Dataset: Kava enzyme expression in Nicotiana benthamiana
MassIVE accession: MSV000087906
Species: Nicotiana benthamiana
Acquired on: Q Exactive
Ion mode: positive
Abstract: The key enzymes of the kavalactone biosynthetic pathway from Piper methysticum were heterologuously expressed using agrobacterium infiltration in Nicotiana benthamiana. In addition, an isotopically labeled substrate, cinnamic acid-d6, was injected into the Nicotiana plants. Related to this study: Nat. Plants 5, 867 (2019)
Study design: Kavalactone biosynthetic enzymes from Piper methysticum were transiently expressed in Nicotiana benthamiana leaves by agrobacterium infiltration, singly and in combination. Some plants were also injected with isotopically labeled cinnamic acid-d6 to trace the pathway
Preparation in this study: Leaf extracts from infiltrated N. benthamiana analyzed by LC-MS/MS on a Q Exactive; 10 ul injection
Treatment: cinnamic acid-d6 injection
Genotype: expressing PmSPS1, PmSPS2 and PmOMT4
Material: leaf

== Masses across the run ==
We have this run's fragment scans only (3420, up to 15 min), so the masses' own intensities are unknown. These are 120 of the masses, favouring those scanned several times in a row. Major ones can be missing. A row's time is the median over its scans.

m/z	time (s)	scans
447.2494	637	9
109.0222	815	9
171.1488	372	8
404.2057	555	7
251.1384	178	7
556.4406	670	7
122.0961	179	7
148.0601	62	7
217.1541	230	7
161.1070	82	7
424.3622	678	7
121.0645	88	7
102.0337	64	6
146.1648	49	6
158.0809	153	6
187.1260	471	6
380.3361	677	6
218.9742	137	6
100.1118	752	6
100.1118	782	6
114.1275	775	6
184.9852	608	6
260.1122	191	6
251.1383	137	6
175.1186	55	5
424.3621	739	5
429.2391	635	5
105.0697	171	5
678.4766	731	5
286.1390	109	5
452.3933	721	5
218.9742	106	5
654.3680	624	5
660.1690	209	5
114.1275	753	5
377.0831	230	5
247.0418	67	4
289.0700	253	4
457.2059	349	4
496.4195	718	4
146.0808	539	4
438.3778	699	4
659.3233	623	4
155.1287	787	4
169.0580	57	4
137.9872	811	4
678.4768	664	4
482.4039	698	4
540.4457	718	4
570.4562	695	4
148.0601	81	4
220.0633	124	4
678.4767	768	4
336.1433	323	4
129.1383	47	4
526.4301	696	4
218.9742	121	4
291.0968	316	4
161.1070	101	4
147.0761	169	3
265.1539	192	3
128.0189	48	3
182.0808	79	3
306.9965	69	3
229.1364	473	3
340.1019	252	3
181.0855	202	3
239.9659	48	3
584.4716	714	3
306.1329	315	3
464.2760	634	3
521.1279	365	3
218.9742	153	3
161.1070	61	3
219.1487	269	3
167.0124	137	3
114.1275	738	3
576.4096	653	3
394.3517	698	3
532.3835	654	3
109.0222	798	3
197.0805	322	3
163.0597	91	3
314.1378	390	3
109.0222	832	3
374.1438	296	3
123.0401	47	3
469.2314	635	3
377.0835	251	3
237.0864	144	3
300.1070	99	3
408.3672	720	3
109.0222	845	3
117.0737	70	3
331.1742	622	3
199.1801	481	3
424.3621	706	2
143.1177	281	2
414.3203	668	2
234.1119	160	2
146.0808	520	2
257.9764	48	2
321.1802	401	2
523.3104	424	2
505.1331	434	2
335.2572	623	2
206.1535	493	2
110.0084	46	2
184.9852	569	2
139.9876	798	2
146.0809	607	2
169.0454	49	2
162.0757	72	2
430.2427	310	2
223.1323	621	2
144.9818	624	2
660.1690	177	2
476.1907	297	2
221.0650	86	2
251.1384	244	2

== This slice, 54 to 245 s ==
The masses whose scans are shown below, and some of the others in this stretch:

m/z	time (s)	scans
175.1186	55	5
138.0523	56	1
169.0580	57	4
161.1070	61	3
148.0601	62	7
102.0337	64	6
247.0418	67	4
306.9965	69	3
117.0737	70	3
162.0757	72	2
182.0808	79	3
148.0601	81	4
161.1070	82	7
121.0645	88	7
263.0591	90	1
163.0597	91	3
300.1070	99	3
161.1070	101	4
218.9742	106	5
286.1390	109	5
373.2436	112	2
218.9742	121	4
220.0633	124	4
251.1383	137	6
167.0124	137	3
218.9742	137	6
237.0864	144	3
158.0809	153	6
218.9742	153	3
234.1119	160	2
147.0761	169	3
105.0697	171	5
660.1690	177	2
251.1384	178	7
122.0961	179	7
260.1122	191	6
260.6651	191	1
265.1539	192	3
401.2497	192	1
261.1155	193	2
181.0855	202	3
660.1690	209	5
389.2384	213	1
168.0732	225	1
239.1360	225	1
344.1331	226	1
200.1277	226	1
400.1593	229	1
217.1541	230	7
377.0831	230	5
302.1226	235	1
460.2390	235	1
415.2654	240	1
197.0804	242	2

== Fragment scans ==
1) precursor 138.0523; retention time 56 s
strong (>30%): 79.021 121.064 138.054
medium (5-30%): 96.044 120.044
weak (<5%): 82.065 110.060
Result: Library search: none. Formula: undetermined. Small ions: 96.044 C5H6NO+, 82.065 C5H8N+.

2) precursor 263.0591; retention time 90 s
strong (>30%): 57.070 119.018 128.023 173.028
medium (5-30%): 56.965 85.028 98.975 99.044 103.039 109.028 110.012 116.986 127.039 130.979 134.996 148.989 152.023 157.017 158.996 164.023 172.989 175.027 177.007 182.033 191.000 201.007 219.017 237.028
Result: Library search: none. Formula: undetermined. Small ions: 127.039 C6H7O3+, 109.028 C6H5O2+, 103.039 C4H7O3+, 99.044 C5H7O2+, 85.028 C4H5O2+, 57.070 C4H9+.

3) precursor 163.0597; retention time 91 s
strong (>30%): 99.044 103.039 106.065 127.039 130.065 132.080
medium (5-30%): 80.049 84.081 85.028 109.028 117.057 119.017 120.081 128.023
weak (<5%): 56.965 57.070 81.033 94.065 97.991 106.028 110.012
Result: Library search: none. Formula: undetermined. Mass differences fit 2 H2O to 127.039, C2H4O2 to 103.039, CH2O2 + H2O to 99.044. Small ions: 103.039 C4H7O3+, 99.044 C5H7O2+, 85.028 C4H5O2+, 84.081 C5H10N+, 80.049 C5H6N+.

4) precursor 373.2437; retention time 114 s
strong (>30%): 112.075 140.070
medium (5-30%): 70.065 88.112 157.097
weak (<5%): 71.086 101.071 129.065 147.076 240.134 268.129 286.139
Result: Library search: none. Tentative formulas, best first: C17H33N4O5+, score 0.80. Top candidate: [M+H]+ of C17H32N4O5. Assuming C17H33N4O5+: peaks explained: 286.139 C12H20N3O5+, 157.097 C7H13N2O2+, 140.070 C7H10NO2+, 112.075 C6H10NO+, 88.112 C5H14N+, 70.065 C4H8N+.

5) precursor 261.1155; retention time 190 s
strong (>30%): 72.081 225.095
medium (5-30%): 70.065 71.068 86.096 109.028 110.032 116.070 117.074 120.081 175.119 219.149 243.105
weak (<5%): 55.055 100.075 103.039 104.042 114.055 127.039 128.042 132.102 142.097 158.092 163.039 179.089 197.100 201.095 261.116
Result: Composition C11H18NO6+; not identified further. The selected precursor is its M+1 isotope peak.

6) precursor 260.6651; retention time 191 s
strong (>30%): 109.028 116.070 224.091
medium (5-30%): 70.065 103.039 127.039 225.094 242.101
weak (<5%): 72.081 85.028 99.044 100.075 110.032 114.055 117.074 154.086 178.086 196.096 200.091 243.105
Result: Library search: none. Formula: undetermined.

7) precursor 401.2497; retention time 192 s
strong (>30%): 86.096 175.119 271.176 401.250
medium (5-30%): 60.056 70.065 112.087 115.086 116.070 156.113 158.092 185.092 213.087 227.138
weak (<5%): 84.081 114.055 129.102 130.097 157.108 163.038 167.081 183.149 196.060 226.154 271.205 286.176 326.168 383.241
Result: Best ion formula, uncertain: C17H33N6O5+. (p = 0.57).
Peak formulas, by exact mass:
- m/z 401.250 precursor
- m/z 271.176 C12H23N4O3+
- m/z 227.138 C11H19N2O3+
- m/z 213.087 C9H13N2O4+
- m/z 185.092 C8H13N2O3+
- m/z 183.149 C10H19N2O+
- m/z 175.119 C6H15N4O2+
- m/z 158.092 C6H12N3O2+
- m/z 156.113 C7H14N3O+
- m/z 116.070 C5H10NO2+
- m/z 115.086 C5H11N2O+
- m/z 112.087 C5H10N3+
- m/z 86.096 C5H12N+
- m/z 70.065 C4H8N+

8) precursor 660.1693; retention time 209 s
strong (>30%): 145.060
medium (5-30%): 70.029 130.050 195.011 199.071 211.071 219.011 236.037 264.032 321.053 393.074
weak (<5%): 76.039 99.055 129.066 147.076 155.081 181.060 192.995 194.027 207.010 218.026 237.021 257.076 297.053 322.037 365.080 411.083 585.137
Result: Ion C26H34N3O15S+, likely [M+H]+ of C26H33N3O15S; structure open. (p = 0.90). Class: Carboxylic acids and derivatives.
Peak formulas, by exact mass:
- m/z 393.074 C17H17N2O7S+
- m/z 264.032 C12H10NO4S+
- m/z 236.037 C11H10NO3S+
- m/z 219.011 C11H7O3S+
- m/z 211.071 C9H11N2O4+
- m/z 199.071 C8H11N2O4+
- m/z 195.011 C9H7O3S+
- m/z 194.027 C9H8NO2S+
- m/z 145.060 C5H9N2O3+
- m/z 130.050 C5H8NO3+
- m/z 70.029 C3H4NO+

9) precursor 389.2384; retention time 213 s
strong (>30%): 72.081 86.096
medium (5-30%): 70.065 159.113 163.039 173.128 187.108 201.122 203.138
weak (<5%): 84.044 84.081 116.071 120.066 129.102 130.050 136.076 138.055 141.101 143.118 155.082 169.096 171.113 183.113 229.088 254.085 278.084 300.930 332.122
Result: Ion C17H33N4O6+, likely [M+H]+ of C17H32N4O6; structure open. (p = 0.87). Class: Polypeptides.
Peak formulas, by exact mass:
- m/z 203.138 C9H19N2O3+
- m/z 201.122 C9H17N2O3+
- m/z 187.108 C8H15N2O3+
- m/z 173.128 C8H17N2O2+
- m/z 169.096 C8H13N2O2+
- m/z 163.039 C9H7O3+
- m/z 159.113 C7H15N2O2+
- m/z 86.096 C5H12N+
- m/z 72.081 C4H10N+
- m/z 70.065 C4H8N+

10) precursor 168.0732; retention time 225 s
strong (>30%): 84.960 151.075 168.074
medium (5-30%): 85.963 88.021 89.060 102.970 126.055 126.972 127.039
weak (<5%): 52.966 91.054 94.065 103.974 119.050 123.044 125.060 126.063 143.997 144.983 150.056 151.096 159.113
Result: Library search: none. Formula: undetermined. Small ions: 89.060 C4H9O2+. Commonly read as 89.060 (polyethylene glycol unit), though other structures fit.

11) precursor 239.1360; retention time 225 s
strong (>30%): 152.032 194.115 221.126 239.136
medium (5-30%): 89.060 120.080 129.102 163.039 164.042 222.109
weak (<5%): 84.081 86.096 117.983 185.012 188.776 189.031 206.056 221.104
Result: Ion C10H20N2NaO3+, likely [M+Na]+ of C10H20N2O3; structure open. (p = 0.98). Class: Carboxylic acids and derivatives.
Possible structures for C10H20N2O3 [M+Na]+ (probability):
- 5-amino-5-oxo-2-(pentylamino)pentanoic acid, CCCCCNC(CCC(N)=O)C(=O)O: 0.05
- 5-amino-2-(3-methylbutylamino)-5-oxopentanoic acid, CC(C)CCNC(CCC(N)=O)C(=O)O: 0.03
- 5-amino-5-oxo-2-(pentan-2-ylamino)pentanoic acid, CCCC(C)NC(CCC(N)=O)C(=O)O: 0.03
- none of these: 0.89
Peak formulas, by exact mass:
- m/z 239.136 precursor
- m/z 222.109 C10H17NNaO3+
- m/z 221.126 C10H18N2NaO2+
- m/z 194.115 C9H17NNaO2+
- m/z 152.032 C5H7NNaO3+
- m/z 129.102 C6H13N2O+
- m/z 120.080 C8H10N+
- m/z 89.060 C4H9O2+

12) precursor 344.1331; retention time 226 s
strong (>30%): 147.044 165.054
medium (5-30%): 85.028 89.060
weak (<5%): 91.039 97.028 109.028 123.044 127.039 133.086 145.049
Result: Ion C15H22NO8+, likely [M+NH4]+ of C15H18O8; structure open. (p = 1.00). Class: Organooxygen compounds.
Peak formulas, by exact mass:
- m/z 165.054 C9H9O3+
- m/z 147.044 C9H7O2+
- m/z 145.049 C6H9O4+
- m/z 127.039 C6H7O3+
- m/z 89.060 C4H9O2+
- m/z 85.028 C4H5O2+

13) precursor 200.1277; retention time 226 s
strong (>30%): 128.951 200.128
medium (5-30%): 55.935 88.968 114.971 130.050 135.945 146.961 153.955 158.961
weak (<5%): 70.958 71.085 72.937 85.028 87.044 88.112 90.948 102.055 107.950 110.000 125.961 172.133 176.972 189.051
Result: Best ion formula, uncertain: C10H18NO3+. Some main peaks are unassigned, so the spectrum may be mixed.

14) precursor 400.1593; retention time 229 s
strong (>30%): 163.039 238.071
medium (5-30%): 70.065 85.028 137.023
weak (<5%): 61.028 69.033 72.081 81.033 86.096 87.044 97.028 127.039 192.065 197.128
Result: Best ion formula, uncertain: C18H26NO9+. (p = 0.79).
Peak formulas, by exact mass:
- m/z 238.071 C11H12NO5+
- m/z 163.039 C9H7O3+
- m/z 137.023 C7H5O3+
- m/z 97.028 C5H5O2+
- m/z 85.028 C4H5O2+

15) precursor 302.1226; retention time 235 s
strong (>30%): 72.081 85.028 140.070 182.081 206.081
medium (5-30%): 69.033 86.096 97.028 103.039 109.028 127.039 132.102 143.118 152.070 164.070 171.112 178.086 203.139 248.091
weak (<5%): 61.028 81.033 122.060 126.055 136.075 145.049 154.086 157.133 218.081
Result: Ion C13H20NO7+, likely [M+H]+ of C13H19NO7; structure open. (p = 0.90).
Possible structures for C13H19NO7 [M+H]+ (probability):
- CCC1=C(C)C(=O)N(C2OC(CO)C(O)C(O)C2O)C1=O: 0.26
- none of these: 0.74
Peak formulas, by exact mass:
- m/z 248.091 C13H14NO4+
- m/z 206.081 C11H12NO3+
- m/z 182.081 C9H12NO3+
- m/z 178.086 C10H12NO2+
- m/z 164.070 C9H10NO2+
- m/z 152.070 C8H10NO2+
- m/z 145.049 C6H9O4+
- m/z 140.070 C7H10NO2+
- m/z 132.102 C6H14NO2+
- m/z 127.039 C6H7O3+
- m/z 109.028 C6H5O2+
- m/z 103.039 C4H7O3+
- m/z 97.028 C5H5O2+
- m/z 86.096 C5H12N+
- m/z 85.028 C4H5O2+
- m/z 72.081 C4H10N+
- m/z 69.033 C4H5O+

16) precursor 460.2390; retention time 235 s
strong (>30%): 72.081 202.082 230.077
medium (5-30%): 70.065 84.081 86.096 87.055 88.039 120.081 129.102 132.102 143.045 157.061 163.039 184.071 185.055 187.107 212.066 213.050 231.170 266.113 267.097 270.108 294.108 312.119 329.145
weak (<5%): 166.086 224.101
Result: Ion C19H34N5O8+, likely [M+H]+ of C19H33N5O8; structure open. (p = 1.00).
Possible structures for C19H33N5O8 [M+H]+ (probability):
- CC(C)CC(NC(=O)C(NC(=O)C(CC(=O)O)NC(=O)C(N)CC(N)=O)C(C)C)C(=O)O (in silico): 0.09
- CCC(C)C(NC(=O)C(NC(=O)C(CC(=O)O)NC(=O)C(N)CC(N)=O)C(C)C)C(=O)O (in silico): 0.03
- none of these: 0.88
Peak formulas, by exact mass:
- m/z 329.145 C13H21N4O6+
- m/z 312.119 C13H18N3O6+
- m/z 270.108 C11H16N3O5+
- m/z 267.097 C12H15N2O5+
- m/z 266.113 C12H16N3O4+
- m/z 231.170 C11H23N2O3+
- m/z 230.077 C8H12N3O5+
- m/z 213.050 C8H9N2O5+
- m/z 212.066 C8H10N3O4+
- m/z 202.082 C7H12N3O4+
- m/z 187.107 C8H15N2O3+
- m/z 185.055 C7H9N2O4+
- m/z 184.071 C7H10N3O3+
- m/z 163.039 C9H7O3+
- m/z 157.061 C6H9N2O3+
- m/z 143.045 C5H7N2O3+
- m/z 132.102 C6H14NO2+
- m/z 129.102 C6H13N2O+
- m/z 120.081 C8H10N+
- m/z 88.039 C3H6NO2+
- m/z 87.055 C3H7N2O+
- m/z 86.096 C5H12N+
- m/z 84.081 C5H10N+
- m/z 72.081 C4H10N+
- m/z 70.065 C4H8N+

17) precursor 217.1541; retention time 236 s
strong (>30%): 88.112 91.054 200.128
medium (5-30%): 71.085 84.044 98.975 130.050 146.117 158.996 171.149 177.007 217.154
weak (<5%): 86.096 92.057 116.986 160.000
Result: Ion C10H21N2O3+, likely [M+H]+ of C10H20N2O3; structure open. (p = 1.00). Class: Carboxylic acids and derivatives.
Possible structures for C10H20N2O3 [M+H]+ (probability):
- 2-amino-5-oxo-5-(pentylamino)pentanoic acid, CCCCCNC(=O)CCC(N)C(=O)O: 0.16
- CC(C)CCNC(=O)CCC(N)C(=O)O (in silico): 0.04
- 2-amino-5-(2-methylbutylamino)-5-oxopentanoic acid, CCC(C)CNC(=O)CCC(N)C(=O)O (in silico): 0.03
- none of these: 0.77
Peak formulas, by exact mass:
- m/z 217.154 precursor
- m/z 200.128 C10H18NO3+
- m/z 171.149 C9H19N2O+
- m/z 146.117 C7H16NO2+
- m/z 130.050 C5H8NO3+
- m/z 91.054 C7H7+
- m/z 88.112 C5H14N+
- m/z 86.096 C5H12N+
- m/z 84.044 C4H6NO+
- m/z 71.085 C5H11+

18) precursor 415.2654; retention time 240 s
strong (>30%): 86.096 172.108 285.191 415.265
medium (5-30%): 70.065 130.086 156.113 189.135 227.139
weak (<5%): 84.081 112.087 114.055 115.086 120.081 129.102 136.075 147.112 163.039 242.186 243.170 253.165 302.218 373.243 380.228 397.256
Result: Ion C18H35N6O5+, likely [M+H]+ of C18H34N6O5; structure open. (p = 0.97). Class: Polypeptides.
Peak formulas, by exact mass:
- m/z 415.265 precursor
- m/z 285.191 C13H25N4O3+
- m/z 227.139 C11H19N2O3+
- m/z 189.135 C7H17N4O2+
- m/z 172.108 C7H14N3O2+
- m/z 156.113 C7H14N3O+
- m/z 147.112 C6H15N2O2+
- m/z 130.086 C6H12NO2+
- m/z 129.102 C6H13N2O+
- m/z 120.081 C8H10N+
- m/z 115.086 C5H11N2O+
- m/z 86.096 C5H12N+
- m/z 70.065 C4H8N+

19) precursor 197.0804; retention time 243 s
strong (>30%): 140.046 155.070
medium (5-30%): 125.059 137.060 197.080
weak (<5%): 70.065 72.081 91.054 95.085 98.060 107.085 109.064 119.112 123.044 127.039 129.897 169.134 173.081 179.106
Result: Composition C10H13O4+; not identified further. (p = 1.00).
Peak formulas, by exact mass:
- m/z 197.080 precursor
- m/z 155.070 C8H11O3+
- m/z 140.046 C7H8O3+•
- m/z 137.060 C8H9O2+
- m/z 125.059 C7H9O2+
- m/z 123.044 C7H7O2+

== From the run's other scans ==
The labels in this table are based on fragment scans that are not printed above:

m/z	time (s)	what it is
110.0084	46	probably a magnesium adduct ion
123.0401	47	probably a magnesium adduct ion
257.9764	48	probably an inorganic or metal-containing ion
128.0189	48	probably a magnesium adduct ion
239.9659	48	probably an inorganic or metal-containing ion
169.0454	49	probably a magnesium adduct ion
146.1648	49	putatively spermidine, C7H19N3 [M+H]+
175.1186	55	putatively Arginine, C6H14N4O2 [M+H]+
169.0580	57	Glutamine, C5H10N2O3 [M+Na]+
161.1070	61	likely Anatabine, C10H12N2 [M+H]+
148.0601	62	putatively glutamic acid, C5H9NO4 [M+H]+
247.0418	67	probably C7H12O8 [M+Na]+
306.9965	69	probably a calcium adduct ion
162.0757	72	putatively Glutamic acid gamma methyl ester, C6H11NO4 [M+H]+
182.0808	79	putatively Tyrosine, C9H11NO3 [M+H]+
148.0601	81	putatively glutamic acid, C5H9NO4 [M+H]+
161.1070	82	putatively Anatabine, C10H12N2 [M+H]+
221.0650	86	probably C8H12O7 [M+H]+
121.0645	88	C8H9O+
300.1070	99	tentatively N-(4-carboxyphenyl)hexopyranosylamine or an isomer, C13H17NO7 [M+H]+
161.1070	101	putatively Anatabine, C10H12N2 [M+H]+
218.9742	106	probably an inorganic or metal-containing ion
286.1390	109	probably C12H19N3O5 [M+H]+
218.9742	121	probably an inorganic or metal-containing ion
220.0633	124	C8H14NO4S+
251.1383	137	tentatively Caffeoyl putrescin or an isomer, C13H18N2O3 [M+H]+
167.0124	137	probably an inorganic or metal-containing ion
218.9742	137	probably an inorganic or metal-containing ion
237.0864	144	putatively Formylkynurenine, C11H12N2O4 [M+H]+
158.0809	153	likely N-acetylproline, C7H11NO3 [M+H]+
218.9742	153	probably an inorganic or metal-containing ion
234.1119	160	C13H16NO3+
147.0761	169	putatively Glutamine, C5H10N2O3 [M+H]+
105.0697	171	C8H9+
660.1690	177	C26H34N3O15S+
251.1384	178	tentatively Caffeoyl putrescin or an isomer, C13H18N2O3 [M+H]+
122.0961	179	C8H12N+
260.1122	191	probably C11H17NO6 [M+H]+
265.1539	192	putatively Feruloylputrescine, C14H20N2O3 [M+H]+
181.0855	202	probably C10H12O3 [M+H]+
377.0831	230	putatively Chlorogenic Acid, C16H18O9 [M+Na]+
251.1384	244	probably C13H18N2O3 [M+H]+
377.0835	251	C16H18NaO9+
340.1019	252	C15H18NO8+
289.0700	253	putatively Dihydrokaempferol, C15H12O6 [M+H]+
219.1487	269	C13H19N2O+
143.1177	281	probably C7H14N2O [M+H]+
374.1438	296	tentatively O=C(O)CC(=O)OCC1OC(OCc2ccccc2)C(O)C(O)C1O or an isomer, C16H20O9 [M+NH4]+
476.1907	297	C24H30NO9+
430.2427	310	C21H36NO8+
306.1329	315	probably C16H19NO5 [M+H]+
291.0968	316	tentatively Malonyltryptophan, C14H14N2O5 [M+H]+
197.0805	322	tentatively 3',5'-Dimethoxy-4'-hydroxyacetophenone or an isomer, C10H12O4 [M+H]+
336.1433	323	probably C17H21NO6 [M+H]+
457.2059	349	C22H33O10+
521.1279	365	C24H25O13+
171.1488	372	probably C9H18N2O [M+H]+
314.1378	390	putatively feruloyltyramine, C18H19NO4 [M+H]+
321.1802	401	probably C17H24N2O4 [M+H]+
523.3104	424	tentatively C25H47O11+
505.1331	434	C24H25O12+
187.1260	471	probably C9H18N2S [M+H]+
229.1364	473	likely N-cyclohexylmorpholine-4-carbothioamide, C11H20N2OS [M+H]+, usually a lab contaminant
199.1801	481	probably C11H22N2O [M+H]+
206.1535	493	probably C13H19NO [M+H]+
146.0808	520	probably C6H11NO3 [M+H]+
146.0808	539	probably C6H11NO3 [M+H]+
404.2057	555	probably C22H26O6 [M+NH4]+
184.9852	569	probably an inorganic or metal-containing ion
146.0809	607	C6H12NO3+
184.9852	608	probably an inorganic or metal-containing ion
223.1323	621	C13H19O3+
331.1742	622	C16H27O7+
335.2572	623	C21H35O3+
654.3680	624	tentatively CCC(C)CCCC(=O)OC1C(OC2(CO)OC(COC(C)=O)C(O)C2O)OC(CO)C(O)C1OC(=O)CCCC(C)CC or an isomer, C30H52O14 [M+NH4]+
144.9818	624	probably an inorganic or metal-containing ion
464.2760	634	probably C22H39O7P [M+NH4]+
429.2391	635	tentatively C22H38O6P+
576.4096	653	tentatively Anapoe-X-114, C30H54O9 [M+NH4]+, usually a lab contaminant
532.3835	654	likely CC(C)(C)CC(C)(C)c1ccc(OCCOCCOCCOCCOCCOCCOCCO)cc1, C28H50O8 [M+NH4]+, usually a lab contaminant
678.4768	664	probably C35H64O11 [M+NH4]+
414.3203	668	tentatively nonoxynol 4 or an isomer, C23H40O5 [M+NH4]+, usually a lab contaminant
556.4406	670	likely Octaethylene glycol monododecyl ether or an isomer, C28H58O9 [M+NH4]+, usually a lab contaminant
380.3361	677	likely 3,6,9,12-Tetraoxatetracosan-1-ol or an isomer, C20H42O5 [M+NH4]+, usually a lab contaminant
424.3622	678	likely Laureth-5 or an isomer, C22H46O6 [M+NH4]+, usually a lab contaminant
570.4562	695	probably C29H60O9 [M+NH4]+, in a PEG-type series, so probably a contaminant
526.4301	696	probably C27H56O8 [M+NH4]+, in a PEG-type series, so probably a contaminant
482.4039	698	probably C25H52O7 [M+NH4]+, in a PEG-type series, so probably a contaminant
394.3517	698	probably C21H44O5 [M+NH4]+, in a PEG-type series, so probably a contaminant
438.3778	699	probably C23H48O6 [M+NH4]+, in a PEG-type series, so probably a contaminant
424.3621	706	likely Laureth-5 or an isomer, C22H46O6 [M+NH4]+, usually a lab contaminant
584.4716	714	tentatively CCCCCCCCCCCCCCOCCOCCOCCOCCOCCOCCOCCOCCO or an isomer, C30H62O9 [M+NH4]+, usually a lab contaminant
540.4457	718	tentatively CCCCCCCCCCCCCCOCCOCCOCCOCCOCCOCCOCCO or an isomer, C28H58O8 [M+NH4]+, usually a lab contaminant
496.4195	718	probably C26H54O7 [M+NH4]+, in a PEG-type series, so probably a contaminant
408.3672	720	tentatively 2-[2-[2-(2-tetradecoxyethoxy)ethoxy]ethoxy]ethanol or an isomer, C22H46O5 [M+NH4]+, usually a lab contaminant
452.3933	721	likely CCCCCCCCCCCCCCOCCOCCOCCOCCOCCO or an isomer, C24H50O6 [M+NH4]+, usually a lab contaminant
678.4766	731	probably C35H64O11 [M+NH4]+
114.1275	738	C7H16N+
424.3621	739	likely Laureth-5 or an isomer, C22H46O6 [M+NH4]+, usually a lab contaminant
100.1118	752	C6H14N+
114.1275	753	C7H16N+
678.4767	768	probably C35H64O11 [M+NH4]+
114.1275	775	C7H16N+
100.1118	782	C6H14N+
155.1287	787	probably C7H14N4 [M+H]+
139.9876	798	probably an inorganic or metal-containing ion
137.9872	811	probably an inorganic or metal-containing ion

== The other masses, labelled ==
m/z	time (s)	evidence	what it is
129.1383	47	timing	probably [M+H-NH3]+ of the molecule that gives 146.1648 (putatively spermidine)
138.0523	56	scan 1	unlabelled
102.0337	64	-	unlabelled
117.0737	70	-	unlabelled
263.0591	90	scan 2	unlabelled
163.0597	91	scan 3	unlabelled
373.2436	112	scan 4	unlabelled
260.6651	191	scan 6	unlabelled
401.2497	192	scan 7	tentatively C17H33N6O5+
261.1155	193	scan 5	perhaps an isotope peak of C11H18NO6+
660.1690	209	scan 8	probably C26H33N3O15S [M+H]+
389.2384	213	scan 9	probably C17H32N4O6 [M+H]+
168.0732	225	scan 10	unlabelled
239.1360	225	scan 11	probably C10H20N2O3 [M+Na]+
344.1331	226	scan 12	probably C15H18O8 [M+NH4]+
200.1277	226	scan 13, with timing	probably [M+H-NH3]+ of the molecule that gives 217.1541 (C10H20N2O3)
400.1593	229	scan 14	tentatively C18H26NO9+
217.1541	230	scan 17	probably C10H20N2O3 [M+H]+
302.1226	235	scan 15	probably C13H19NO7 [M+H]+
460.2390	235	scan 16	probably C19H33N5O8 [M+H]+
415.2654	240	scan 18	probably C18H34N6O5 [M+H]+
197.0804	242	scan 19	C10H13O4+
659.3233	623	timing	probably [M+Na]+ of the molecule that gives 654.3680 (C30H52O14)
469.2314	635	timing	probably [M+Na]+ of the molecule that gives 464.2760 (C22H39O7P)
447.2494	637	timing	probably [M+H]+ of the molecule that gives 464.2760 (C22H39O7P)
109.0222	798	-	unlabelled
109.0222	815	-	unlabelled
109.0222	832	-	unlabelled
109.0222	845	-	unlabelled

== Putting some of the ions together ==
- At 49 s, 2 masses probably come from one molecule, putatively spermidine (C7H19N3): 146.1648 [M+H]+ and 129.1383 [M+H-NH3]+.
- At 230 s, 2 masses probably come from one molecule, C10H20N2O3: 217.1541 [M+H]+ and 200.1277 [M+H-NH3]+.
- At 624 s, 2 masses probably come from one molecule, tentatively CCC(C)CCCC(=O)OC1C(OC2(CO)OC(COC(C)=O)C(O)C2O)OC(CO)C(O)C1OC(=O)CCCC(C)CC or an isomer (C30H52O14): 654.3680 [M+NH4]+ and 659.3233 [M+Na]+.
- At 634 s, 3 masses probably come from one molecule, C22H39O7P: 464.2760 [M+NH4]+, 447.2494 [M+H]+ and 469.2314 [M+Na]+.